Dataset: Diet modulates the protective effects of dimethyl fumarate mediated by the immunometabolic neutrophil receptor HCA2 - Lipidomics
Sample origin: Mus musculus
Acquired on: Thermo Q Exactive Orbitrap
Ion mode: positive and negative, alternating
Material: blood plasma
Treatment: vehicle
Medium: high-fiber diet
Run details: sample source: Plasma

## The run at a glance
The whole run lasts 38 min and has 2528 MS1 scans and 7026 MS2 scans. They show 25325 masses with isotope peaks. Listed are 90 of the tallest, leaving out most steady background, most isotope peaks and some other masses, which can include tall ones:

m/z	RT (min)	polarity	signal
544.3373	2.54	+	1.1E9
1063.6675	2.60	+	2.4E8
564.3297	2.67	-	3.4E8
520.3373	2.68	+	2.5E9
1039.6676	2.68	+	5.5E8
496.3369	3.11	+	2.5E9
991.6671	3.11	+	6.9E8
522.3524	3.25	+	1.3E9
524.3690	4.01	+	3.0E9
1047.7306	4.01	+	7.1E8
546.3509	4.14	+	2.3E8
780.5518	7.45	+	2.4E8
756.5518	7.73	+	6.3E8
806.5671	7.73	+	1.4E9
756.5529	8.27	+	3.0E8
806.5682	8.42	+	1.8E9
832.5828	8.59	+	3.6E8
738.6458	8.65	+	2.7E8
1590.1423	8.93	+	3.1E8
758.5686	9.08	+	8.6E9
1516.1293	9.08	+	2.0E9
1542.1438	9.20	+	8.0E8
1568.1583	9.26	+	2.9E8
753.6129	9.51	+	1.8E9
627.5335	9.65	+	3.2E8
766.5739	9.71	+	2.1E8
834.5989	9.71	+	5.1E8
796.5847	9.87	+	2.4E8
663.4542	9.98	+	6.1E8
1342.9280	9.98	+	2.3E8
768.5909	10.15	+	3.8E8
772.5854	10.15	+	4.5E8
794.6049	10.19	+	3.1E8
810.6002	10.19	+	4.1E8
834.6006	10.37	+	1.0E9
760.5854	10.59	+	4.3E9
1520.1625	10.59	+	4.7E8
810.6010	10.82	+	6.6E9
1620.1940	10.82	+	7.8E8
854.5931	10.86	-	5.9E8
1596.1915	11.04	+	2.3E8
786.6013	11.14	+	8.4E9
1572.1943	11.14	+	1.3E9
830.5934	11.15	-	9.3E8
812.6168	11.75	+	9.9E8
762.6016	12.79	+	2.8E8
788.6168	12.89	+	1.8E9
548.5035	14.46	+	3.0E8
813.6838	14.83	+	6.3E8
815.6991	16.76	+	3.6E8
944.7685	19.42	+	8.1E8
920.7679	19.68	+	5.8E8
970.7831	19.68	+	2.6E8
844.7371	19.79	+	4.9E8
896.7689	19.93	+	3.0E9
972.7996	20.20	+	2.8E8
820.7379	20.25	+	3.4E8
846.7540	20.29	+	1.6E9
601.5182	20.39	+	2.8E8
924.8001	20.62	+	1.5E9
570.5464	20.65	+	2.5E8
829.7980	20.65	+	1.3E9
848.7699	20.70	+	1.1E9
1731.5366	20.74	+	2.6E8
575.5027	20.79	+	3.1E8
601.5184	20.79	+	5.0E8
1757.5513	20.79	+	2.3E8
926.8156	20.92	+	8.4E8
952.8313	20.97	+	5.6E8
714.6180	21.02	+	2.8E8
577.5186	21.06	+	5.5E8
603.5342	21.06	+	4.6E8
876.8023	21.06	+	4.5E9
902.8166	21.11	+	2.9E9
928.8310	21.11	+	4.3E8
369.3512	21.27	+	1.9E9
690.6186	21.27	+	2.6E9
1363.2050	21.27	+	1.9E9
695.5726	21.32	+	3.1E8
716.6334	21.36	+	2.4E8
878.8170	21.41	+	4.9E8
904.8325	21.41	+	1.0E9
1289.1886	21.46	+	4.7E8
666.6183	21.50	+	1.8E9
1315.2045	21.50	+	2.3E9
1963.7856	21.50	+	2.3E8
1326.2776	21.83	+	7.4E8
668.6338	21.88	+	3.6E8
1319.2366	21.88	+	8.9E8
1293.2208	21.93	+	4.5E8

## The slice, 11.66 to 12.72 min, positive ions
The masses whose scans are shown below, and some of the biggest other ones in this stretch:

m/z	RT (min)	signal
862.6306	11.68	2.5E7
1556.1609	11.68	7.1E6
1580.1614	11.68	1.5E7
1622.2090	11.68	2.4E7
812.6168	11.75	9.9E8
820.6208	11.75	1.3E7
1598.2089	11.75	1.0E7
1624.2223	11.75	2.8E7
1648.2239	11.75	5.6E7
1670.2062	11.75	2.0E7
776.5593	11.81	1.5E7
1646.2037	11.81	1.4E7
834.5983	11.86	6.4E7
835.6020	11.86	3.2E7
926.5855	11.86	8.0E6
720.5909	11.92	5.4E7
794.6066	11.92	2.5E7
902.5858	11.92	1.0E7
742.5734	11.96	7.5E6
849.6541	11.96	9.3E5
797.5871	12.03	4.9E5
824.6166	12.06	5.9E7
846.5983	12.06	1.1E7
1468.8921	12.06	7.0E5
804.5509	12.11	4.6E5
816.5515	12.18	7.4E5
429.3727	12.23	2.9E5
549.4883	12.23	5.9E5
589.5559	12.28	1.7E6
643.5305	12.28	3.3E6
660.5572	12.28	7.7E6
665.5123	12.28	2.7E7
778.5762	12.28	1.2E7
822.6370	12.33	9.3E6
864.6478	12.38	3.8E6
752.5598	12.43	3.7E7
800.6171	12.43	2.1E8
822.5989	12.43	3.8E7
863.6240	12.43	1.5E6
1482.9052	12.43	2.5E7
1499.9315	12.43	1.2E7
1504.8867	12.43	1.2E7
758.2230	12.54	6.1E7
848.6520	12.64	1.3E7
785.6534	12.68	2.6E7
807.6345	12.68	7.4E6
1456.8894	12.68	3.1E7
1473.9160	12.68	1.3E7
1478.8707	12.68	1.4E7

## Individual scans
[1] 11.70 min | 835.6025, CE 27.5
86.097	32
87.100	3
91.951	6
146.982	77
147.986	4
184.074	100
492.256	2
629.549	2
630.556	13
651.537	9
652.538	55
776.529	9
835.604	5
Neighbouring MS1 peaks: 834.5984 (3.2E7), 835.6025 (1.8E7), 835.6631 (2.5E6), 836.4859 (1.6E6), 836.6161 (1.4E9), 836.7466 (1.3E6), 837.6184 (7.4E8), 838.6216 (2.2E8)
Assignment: Probably PC 40:6, C48H84NO8P, as [M+H]+. What was isolated is the M+1 isotope of that ion.

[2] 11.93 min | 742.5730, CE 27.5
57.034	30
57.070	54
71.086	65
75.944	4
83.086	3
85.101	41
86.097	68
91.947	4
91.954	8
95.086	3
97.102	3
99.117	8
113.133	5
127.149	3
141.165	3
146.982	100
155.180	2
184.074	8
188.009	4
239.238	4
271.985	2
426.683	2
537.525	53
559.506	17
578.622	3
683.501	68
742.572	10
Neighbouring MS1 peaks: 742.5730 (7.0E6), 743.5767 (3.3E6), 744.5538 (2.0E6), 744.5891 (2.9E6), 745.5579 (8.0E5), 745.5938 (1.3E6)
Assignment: Likely formula C40H82NO7P ([M+Na]+, ion C40H82NNaO7P+).
Peak assignments: 742.572 C40H82NNaO7P+ (precursor); 683.501 C37H73NaO7P+ (loss of C3H9N); 537.525 C35H69O3+; 146.982 C2H5NaO4P+; 113.133 C8H17+; 99.117 C7H15+; 86.097 C5H12N+; 85.101 C6H13+; 71.086 C5H11+; 57.070 C4H9+; 57.034 C3H5O+

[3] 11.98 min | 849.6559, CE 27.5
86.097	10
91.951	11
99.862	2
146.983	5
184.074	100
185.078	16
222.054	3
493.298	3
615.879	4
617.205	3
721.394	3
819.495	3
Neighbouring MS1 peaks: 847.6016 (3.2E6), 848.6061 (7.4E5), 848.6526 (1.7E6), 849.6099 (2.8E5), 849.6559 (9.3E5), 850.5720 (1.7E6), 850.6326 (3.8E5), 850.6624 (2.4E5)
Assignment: Probably PC O-42:6, C50H90NO7P, as [M+H]+. What was isolated is the M+1 isotope of that ion.

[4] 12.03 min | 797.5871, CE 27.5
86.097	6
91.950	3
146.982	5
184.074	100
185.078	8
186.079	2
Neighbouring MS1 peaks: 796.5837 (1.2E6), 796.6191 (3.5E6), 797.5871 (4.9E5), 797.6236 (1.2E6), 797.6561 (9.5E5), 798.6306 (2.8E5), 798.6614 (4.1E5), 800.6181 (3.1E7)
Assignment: Ion formula probably C44H82N2O8P+. This ion alone may not settle the call. The spectrum may be mixed.
Peak assignments: 184.074 C5H15NO4P+; 86.097 C5H12N+

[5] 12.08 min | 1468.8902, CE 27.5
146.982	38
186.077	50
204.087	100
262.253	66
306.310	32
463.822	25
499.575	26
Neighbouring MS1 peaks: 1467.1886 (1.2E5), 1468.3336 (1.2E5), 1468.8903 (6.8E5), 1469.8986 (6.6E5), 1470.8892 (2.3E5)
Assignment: Tentatively Fuc-GA1 d20:1/20:3, CCCCCC=CCC=CCC=CCCCCCCC(=O)NC(COC1OC(CO)C(OC2OC(CO)C(OC3OC(CO)C(O)C(OC4OC(CO)C(O)C(O)C4OC4OC(C)C(O)C(O)C4O)C3NC(C)=O)C(O)C2O)C(O)C1O)C(O)C=CCCCCCCCCCCCCCCC or a related isomer (C72H126N2O27, [M+NH4]+).
Peak assignments: 262.253 C18H32N+; 204.087 C8H14NO5+; 186.077 C8H12NO4+

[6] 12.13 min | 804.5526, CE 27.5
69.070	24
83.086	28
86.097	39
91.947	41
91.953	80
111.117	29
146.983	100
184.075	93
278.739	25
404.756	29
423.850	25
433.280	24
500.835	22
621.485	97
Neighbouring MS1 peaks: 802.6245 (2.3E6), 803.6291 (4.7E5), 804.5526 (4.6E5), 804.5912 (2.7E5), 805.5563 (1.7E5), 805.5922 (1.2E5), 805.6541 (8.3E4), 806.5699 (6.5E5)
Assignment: Ion formula probably C46H79NO8P+. This scan alone may not settle the call.

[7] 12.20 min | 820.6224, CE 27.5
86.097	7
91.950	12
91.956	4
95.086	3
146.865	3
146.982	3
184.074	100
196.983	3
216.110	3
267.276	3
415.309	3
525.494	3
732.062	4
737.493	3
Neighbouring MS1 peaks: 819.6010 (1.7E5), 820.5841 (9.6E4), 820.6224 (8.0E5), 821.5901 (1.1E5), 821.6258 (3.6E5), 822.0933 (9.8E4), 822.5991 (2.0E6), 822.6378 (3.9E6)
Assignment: Likely formula C48H86NO7P ([M+H]+, ion C48H87NO7P+). Likely class: Glycerophospholipids.
Peak assignments: 184.074 C5H15NO4P+; 86.097 C5H12N+

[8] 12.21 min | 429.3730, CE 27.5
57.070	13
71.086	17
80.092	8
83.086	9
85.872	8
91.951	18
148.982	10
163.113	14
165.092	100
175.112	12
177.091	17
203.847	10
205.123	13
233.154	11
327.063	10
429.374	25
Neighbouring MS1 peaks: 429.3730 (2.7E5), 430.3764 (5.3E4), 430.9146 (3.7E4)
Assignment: Ion formula probably C29H49O2+. The call may need more than this one scan.
Peak assignments: 429.374 C29H49O2+ (precursor); 233.154 C15H21O2+; 205.123 C13H17O2+; 177.091 C11H13O2+; 175.112 C12H15O+; 165.092 C10H13O2+; 163.113 C11H15O+; 83.086 C6H11+; 71.086 C5H11+; 57.070 C4H9+
Possible structures for C29H48O2 [M+H]+ (probability): 0.26 CCC(CCC(C)C1CCC2C3C(=O)C=C4CC(O)CCC4(C)C3CCC12C)C(C)C; 0.04 Stigmastane-3,6-dione, CCC(CCC(C)C1CCC2C3CC(=O)C4CC(=O)CCC4(C)C3CCC12C)C(C)C; 0.04 CCC(CCC(C)C1CCC2C3C(C=O)=C4CC(O)CCC4(C)C3CCC12C)C(C)C; 0.03 CCC(CCC(C)C1CCC2C3C(=O)C(=O)C4CCCCC4(C)C3CCC12C)C(C)C; 0.63 none of these

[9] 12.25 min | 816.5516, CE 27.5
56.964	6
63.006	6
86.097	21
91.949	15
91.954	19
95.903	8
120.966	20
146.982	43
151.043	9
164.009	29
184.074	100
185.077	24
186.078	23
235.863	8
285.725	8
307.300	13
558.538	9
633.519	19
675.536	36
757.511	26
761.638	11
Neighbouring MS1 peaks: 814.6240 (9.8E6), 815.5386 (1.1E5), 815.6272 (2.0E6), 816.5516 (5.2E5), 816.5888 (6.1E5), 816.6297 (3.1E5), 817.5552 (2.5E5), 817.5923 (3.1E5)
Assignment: Ion formula probably C45H80NNaO8P+. The spectrum may be mixed.
Peak assignments: 757.511 C43H75NaO7P+ (loss of C2H5NO); 164.009 C2H8NNaO4P+; 146.982 C2H5NaO4P+; 86.097 C5H12N+

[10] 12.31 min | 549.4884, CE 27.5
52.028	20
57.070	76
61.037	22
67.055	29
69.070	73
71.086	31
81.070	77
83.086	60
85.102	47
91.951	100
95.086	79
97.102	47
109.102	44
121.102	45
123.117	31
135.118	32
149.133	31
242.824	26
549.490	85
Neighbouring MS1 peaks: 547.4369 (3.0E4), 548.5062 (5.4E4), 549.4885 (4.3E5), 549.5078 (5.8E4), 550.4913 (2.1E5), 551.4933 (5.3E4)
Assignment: Ion formula C35H65O4+; adduct and structure open. Likely class: Glycerolipids. This scan alone may not settle the call.
Peak assignments: 549.490 C35H65O4+ (precursor); 149.133 C11H17+; 135.118 C10H15+; 123.117 C9H15+; 121.102 C9H13+; 109.102 C8H13+; 97.102 C7H13+; 95.086 C7H11+; 85.102 C6H13+; 83.086 C6H11+; 81.070 C6H9+; 71.086 C5H11+; 69.070 C5H9+; 67.055 C5H7+; 57.070 C4H9+

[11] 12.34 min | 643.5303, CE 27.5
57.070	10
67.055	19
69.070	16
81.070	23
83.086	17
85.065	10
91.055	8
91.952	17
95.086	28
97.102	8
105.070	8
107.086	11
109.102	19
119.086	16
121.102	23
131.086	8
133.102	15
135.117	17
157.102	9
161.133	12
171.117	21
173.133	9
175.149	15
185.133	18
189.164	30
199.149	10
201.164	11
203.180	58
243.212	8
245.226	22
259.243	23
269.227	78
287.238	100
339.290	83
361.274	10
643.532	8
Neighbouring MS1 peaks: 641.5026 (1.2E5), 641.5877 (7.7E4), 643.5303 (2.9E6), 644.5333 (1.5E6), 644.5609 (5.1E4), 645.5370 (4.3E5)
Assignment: Likely formula C41H70O5 ([M+H]+, ion C41H71O5+). Likely class: Glycerolipids.
Peak assignments: 643.532 C41H71O5+ (precursor); 361.274 C23H37O3+; 339.290 C21H39O3+; 287.238 C20H31O+; 269.227 C20H29+; 259.243 C19H31+; 245.226 C18H29+; 243.212 C18H27+; 203.180 C15H23+; 201.164 C15H21+; 199.149 C15H19+; 189.164 C14H21+; 185.133 C14H17+; 175.149 C13H19+; 173.133 C13H17+; 171.117 C13H15+; 161.133 C12H17+; 157.102 C12H13+; 135.117 C10H15+; 133.102 C10H13+; 131.086 C10H11+; 121.102 C9H13+; 119.086 C9H11+; 109.102 C8H13+; 107.086 C8H11+; 105.070 C8H9+; 97.102 C7H13+; 95.086 C7H11+; 91.055 C7H7+; 85.065 C5H9O+; 83.086 C6H11+; 81.070 C6H9+; 69.070 C5H9+; 67.055 C5H7+; 57.070 C4H9+

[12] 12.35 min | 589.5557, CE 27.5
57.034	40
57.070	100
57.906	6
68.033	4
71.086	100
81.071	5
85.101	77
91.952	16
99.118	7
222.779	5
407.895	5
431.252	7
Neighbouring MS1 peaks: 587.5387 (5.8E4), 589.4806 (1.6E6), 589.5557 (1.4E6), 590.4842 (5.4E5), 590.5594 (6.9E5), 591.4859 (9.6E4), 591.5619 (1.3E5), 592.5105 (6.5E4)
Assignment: Ion formula C39H73O3+; adduct and structure open.
Peak assignments: 99.118 C7H15+; 85.101 C6H13+; 81.071 C6H9+; 71.086 C5H11+; 57.070 C4H9+; 57.034 C3H5O+

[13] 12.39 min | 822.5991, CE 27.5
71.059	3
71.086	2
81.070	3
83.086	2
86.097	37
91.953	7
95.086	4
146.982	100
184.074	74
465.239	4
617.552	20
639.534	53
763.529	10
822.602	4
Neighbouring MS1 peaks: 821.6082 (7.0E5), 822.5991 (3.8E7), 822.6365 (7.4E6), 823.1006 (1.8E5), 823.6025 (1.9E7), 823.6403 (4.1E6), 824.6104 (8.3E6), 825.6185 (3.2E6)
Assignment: Ion formula probably C45H86NNaO8P+.
Peak assignments: 822.602 C45H86NNaO8P+ (precursor); 763.529 C42H77NaO8P+ (loss of C3H9N); 146.982 C2H5NaO4P+; 86.097 C5H12N+

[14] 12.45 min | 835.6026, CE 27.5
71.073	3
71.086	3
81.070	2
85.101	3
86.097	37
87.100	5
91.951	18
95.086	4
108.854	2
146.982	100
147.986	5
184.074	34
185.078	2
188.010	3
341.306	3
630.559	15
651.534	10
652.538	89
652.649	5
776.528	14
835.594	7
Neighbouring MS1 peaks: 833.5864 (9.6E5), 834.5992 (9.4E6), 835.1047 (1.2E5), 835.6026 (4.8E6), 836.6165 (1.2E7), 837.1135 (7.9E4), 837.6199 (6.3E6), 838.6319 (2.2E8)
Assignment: Mass differences fit C3H9N to 776.528. Small ions: 86.097 C5H12N+. No confident formula. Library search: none.

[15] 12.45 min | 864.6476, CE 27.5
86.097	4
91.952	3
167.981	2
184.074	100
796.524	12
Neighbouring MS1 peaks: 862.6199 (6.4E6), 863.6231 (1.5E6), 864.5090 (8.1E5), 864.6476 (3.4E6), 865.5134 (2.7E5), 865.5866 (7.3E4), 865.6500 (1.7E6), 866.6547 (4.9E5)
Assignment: PC 42:5, C50H90NO8P, [M+H]+; phosphatidylcholine by its class-specific fragments.
Peak assignments: 184.074 C5H15NO4P+; 86.097 C5H12N+

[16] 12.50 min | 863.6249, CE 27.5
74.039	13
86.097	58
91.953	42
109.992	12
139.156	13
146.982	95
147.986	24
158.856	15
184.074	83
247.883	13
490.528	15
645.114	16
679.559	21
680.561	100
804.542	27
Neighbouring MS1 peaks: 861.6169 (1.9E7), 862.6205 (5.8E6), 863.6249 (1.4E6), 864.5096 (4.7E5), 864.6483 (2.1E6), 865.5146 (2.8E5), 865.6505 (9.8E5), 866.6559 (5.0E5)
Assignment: Ion formula probably C47H89N2NaO8P+. This ion alone may not settle the call.
Peak assignments: 146.982 C2H5NaO4P+; 86.097 C5H12N+

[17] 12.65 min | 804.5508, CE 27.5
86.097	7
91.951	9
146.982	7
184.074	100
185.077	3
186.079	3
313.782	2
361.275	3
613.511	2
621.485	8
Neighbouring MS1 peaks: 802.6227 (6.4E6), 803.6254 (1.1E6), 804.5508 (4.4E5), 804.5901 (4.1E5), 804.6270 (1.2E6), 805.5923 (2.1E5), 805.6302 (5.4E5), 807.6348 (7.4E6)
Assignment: Lipid PC 38:7 (C46H78NO8P, [M+H]+); chains and positions are not fixed.
Peak assignments: 184.074 C5H15NO4P+; 86.097 C5H12N+

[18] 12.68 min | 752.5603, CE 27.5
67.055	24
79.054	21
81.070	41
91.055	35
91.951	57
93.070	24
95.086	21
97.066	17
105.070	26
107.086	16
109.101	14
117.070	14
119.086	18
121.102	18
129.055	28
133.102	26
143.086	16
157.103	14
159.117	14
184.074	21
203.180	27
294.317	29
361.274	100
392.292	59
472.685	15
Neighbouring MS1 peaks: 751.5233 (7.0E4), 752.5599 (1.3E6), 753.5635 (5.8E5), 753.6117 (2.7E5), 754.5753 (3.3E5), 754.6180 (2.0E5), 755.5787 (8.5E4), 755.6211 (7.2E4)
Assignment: Ion formula C43H79NO7P+; adduct and structure open. Likely class: Glycerophospholipids.
Peak assignments: 392.292 C20H43NO4P+; 361.274 C23H37O3+; 294.317 C20H40N+; 203.180 C15H23+; 184.074 C5H15NO4P+; 159.117 C12H15+; 157.103 C12H13+; 143.086 C11H11+; 133.102 C10H13+; 129.055 C6H9O3+; 121.102 C9H13+; 119.086 C9H11+; 117.070 C9H9+; 109.101 C8H13+; 107.086 C8H11+; 105.070 C8H9+; 97.066 C6H9O+; 95.086 C7H11+; 93.070 C7H9+; 91.055 C7H7+; 81.070 C6H9+; 79.054 C6H7+; 67.055 C5H7+

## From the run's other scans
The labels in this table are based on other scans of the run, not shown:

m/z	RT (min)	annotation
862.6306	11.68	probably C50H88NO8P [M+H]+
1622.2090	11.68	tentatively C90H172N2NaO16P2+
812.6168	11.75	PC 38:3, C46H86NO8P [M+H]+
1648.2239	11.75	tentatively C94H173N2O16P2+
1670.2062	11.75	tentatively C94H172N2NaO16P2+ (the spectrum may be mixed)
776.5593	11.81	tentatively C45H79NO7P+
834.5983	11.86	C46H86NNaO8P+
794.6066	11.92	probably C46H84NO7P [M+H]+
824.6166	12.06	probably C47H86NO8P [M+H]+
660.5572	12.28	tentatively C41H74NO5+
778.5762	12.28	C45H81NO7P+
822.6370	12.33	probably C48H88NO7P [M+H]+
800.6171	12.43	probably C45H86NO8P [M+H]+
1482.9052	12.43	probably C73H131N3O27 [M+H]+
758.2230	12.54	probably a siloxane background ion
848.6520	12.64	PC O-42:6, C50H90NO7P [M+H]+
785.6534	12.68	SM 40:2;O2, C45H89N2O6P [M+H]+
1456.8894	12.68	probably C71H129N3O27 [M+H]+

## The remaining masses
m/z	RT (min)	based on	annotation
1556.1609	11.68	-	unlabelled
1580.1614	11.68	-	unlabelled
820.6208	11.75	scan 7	probably C48H86NO7P [M+H]+
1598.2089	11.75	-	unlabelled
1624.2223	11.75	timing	probably [2M+H]+ of the molecule that gives 812.6168 (PC 38:3)
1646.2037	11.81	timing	probably [2M+Na]+ of the molecule that gives 812.6168 (PC 38:3)
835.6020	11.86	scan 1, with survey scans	probably an isotope peak of 834.5983
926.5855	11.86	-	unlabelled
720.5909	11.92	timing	probably [M+H]+ of the molecule that gives 742.5734 (C40H82NO7P)
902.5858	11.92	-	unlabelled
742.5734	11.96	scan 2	probably C40H82NO7P [M+Na]+
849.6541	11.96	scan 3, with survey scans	probably an isotope peak of 848.6520
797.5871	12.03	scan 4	tentatively C44H82N2O8P+ (the spectrum may be mixed)
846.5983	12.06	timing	probably [M+Na]+ of the molecule that gives 824.6166 (C47H86NO8P)
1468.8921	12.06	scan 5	tentatively Fuc-GA1 d20:1/20:3 or an isomer, C72H126N2O27 [M+NH4]+
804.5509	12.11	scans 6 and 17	PC 38:7, C46H78NO8P [M+H]+
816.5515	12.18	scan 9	tentatively C45H80NNaO8P+ (the spectrum may be mixed)
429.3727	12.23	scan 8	tentatively C29H49O2+
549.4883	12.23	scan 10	probably C35H65O4+
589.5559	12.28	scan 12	C39H73O3+
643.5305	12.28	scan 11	probably C41H70O5 [M+H]+
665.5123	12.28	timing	probably [M+Na]+ of the molecule that gives 643.5305 (C41H70O5)
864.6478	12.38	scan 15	PC 42:5, C50H90NO8P [M+H]+
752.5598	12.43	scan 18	C43H79NO7P+
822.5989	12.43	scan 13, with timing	probably [M+Na]+ of the molecule that gives 800.6171 (C45H86NO8P)
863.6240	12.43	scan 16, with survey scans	probably an isotope peak of 860.6134, and not the ion that its scan alone suggests
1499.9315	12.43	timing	probably [M+NH4]+ of the molecule that gives 1482.9052 (C73H131N3O27)
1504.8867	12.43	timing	probably [M+Na]+ of the molecule that gives 1482.9052 (C73H131N3O27)
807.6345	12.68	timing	probably [M+Na]+ of the molecule that gives 785.6534 (SM 40:2;O2)
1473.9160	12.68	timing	probably [M+NH4]+ of the molecule that gives 1456.8894 (C71H129N3O27)
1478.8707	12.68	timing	probably [M+Na]+ of the molecule that gives 1456.8894 (C71H129N3O27)

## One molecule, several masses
- At 11.75 min, 3 masses probably come from one molecule, PC 38:3 (C46H86NO8P): 812.6168 [M+H]+, 1624.2223 [2M+H]+ and 1646.2037 [2M+Na]+.
- At 11.96 min, 2 masses probably come from one molecule, C40H82NO7P: 742.5734 [M+Na]+ and 720.5909 [M+H]+.
- At 12.06 min, 2 masses probably come from one molecule, C47H86NO8P: 824.6166 [M+H]+ and 846.5983 [M+Na]+.
- At 12.28 min, 2 masses probably come from one molecule, C41H70O5: 643.5305 [M+H]+ and 665.5123 [M+Na]+.
- At 12.43 min, 2 masses probably come from one molecule, C45H86NO8P: 800.6171 [M+H]+ and 822.5989 [M+Na]+.
- At 12.43 min, 3 masses probably come from one molecule, C73H131N3O27: 1482.9052 [M+H]+, 1504.8867 [M+Na]+ and 1499.9315 [M+NH4]+.
- At 12.68 min, 2 masses probably come from one molecule, SM 40:2;O2 (C45H89N2O6P): 785.6534 [M+H]+ and 807.6345 [M+Na]+.
- At 12.68 min, 3 masses probably come from one molecule, C71H129N3O27: 1456.8894 [M+H]+, 1478.8707 [M+Na]+ and 1473.9160 [M+NH4]+.